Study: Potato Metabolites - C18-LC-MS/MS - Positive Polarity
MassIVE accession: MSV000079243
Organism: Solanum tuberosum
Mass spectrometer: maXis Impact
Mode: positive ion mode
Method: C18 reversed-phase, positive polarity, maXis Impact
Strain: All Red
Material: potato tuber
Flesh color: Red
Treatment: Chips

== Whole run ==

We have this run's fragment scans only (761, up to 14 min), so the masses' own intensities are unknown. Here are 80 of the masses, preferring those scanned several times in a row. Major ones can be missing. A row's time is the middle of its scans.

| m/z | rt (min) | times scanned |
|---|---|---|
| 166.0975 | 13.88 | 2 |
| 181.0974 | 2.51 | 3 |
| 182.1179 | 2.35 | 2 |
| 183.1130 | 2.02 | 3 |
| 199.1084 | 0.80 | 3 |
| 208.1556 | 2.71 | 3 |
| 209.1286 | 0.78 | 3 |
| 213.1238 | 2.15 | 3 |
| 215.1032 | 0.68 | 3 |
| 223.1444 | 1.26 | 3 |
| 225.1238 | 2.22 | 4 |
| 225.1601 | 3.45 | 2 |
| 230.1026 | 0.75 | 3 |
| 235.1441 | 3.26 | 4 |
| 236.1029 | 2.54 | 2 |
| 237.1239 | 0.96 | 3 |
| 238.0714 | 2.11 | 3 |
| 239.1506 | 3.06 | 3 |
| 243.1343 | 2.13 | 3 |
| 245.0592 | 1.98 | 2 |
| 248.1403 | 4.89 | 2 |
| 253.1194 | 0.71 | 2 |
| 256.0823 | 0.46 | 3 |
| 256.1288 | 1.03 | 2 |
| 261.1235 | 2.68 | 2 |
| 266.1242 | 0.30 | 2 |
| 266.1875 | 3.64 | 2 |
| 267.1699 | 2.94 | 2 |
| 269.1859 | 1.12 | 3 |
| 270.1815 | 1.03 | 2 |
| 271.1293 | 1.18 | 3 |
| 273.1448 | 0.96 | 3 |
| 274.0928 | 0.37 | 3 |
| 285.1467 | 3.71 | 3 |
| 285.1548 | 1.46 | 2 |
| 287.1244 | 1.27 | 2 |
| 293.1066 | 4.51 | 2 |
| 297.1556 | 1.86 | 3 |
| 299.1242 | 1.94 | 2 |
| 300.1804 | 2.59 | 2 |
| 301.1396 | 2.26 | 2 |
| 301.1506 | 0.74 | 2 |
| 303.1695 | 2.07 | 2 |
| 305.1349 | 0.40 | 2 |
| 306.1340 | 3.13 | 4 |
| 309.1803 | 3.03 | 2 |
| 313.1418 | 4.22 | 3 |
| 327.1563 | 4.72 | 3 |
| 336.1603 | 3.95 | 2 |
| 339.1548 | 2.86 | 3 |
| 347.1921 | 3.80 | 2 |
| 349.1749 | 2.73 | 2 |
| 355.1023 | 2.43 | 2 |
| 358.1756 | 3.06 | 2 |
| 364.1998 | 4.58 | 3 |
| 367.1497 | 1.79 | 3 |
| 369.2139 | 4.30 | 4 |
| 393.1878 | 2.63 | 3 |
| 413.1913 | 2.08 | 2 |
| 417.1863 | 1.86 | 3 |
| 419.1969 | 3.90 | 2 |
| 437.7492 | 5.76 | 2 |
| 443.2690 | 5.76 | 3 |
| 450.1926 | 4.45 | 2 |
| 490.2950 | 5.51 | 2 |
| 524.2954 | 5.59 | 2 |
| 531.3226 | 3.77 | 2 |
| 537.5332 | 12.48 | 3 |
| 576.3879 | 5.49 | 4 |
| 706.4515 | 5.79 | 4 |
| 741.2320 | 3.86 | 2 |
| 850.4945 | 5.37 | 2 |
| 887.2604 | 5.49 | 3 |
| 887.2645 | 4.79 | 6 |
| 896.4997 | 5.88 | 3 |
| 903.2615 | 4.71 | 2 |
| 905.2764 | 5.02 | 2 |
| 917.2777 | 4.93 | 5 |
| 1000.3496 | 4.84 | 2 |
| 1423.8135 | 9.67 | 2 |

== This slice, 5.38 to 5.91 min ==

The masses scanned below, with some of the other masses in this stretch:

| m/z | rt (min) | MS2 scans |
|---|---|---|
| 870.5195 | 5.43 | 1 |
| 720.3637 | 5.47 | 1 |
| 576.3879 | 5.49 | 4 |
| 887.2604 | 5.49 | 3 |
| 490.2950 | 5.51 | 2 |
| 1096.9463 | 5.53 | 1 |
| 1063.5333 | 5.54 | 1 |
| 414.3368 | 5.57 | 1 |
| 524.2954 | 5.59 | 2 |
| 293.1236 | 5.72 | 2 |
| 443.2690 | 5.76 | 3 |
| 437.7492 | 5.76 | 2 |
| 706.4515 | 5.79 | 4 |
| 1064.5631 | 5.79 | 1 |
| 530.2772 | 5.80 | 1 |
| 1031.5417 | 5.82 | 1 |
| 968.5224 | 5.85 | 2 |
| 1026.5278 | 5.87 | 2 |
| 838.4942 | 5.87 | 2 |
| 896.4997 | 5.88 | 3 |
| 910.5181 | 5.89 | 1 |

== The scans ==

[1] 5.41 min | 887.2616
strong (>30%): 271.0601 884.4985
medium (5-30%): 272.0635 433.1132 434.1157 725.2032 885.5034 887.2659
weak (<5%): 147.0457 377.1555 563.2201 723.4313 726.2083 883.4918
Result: Tentatively Pelargonidin 3-(4'''-p-coumarylrutinoside)-5-glucoside, CC1OC(OCC2OC(Oc3cc4c(OC5OC(CO)C(O)C(O)C5O)cc(O)cc4[o+]c3-c3ccc(O)cc3)C(O)C(O)C2O)C(O)C(O)C1OC(=O)C=Cc1ccc(O)cc1 or a related isomer (C42H47O21, [M]+). Confidence 0.52.
Possible structures for C42H47O21 [M]+ (probability):
  Pelargonidin 3-(4'''-p-coumarylrutinoside)-5-glucoside, CC1OC(OCC2OC(Oc3cc4c(OC5OC(CO)C(O)C(O)C5O)cc(O)cc4[o+]c3-c3ccc(O)cc3)C(O)C(O)C2O)C(O)C(O)C1OC(=O)C=Cc1ccc(O)cc1 0.20
  other 0.80
Peaks:
  m/z 271.0601 C15H11O5+
  m/z 377.1555 C27H21O2+
  m/z 433.1132 C21H21O10+
  m/z 725.2032 C36H37O16+
  m/z 887.2659 C42H47O21+ precursor

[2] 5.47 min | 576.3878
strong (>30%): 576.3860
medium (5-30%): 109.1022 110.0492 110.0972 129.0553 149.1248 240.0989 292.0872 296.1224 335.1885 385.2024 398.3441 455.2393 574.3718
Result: Tentative composition C33H54NO7+. A better scan would help confirm this.

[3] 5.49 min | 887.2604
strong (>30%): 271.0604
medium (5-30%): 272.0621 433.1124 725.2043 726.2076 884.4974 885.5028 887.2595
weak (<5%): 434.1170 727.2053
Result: Likely formula C42H47O21 ([M]+, ion C42H47O21+). Confidence 0.90.
Possible structures for C42H47O21 [M]+ (probability):
  Pelargonidin 3-(4'''-p-coumarylrutinoside)-5-glucoside, CC1OC(OCC2OC(Oc3cc4c(OC5OC(CO)C(O)C(O)C5O)cc(O)cc4[o+]c3-c3ccc(O)cc3)C(O)C(O)C2O)C(O)C(O)C1OC(=O)C=Cc1ccc(O)cc1 0.46
  other 0.54
Peaks:
  m/z 271.0604 C15H11O5+
  m/z 433.1124 C21H21O10+
  m/z 725.2043 C36H37O16+
  m/z 887.2595 C42H47O21+ precursor

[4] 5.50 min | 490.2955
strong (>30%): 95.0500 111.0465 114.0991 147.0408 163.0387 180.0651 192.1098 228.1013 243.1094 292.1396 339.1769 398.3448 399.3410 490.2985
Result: Small ions: 95.0500 C6H7O+.

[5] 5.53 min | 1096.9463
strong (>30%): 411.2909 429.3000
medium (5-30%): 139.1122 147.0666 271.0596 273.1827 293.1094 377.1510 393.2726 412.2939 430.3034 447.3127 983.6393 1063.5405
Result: Small ions: 139.1122 C9H15O+.

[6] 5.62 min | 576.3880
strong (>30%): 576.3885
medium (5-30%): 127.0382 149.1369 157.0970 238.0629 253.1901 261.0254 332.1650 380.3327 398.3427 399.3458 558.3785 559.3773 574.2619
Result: Tentative composition C33H54NO7+.

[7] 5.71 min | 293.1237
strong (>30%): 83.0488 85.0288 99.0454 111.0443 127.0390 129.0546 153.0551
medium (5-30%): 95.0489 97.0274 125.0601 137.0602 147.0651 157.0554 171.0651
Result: Ion formula C12H21O8+; adduct and structure open. Confidence 1.00.
Peaks:
  m/z 83.0488 C5H7O+
  m/z 85.0288 C4H5O2+
  m/z 95.0489 C6H7O+
  m/z 97.0274 C5H5O2+
  m/z 111.0443 C6H7O2+
  m/z 125.0601 C7H9O2+
  m/z 127.0390 C6H7O3+
  m/z 129.0546 C6H9O3+
  m/z 137.0602 C8H9O2+
  m/z 147.0651 C6H11O4+
  m/z 153.0551 C8H9O3+
  m/z 171.0651 C8H11O4+

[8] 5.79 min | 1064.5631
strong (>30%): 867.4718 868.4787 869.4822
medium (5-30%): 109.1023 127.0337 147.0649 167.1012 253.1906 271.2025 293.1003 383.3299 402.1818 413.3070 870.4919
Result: Ion formula C51H86NO22+; adduct and structure open. Confidence 0.95. Class: Steroids and steroid derivatives.
Peaks:
  m/z 109.1023 C8H13+
  m/z 147.0649 C6H11O4+
  m/z 293.1003 C15H17O6+
  m/z 383.3299 C27H43O+
  m/z 867.4718 C45H71O16+
  m/z 870.4919 C37H76NO21+

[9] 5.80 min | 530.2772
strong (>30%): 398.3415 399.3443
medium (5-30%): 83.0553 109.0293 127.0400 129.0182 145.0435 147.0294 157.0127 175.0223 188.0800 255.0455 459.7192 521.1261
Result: Small ions: 109.0293 C6H5O2+.

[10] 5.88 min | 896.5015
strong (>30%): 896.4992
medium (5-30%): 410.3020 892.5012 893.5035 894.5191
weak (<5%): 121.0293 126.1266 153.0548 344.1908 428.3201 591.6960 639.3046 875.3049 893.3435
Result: Small ions: 126.1266 C8H16N+.

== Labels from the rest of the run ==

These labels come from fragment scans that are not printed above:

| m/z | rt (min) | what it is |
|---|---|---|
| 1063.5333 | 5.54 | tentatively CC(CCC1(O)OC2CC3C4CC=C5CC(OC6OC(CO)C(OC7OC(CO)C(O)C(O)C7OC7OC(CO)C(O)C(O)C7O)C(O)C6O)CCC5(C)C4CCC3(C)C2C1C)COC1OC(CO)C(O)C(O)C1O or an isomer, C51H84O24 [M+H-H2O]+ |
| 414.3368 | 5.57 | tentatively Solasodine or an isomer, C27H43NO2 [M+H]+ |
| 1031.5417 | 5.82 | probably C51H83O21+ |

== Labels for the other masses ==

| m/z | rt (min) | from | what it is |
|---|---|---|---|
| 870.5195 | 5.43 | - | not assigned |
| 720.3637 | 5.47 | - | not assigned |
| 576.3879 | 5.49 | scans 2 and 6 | tentatively C33H54NO7+ |
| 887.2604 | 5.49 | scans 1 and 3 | tentatively Pelargonidin 3-(4'''-p-coumarylrutinoside)-5-glucoside or an isomer, C42H47O21 [M]+ |
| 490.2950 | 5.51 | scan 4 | not assigned |
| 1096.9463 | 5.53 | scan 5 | not assigned |
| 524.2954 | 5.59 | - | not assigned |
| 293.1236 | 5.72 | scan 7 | C12H21O8+ |
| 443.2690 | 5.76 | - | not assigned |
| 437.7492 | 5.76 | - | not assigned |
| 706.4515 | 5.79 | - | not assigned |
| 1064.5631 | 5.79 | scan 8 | C51H86NO22+ |
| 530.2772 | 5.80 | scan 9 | not assigned |
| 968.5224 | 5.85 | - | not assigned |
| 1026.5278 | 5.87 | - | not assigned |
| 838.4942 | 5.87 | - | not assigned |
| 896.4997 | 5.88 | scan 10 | not assigned |
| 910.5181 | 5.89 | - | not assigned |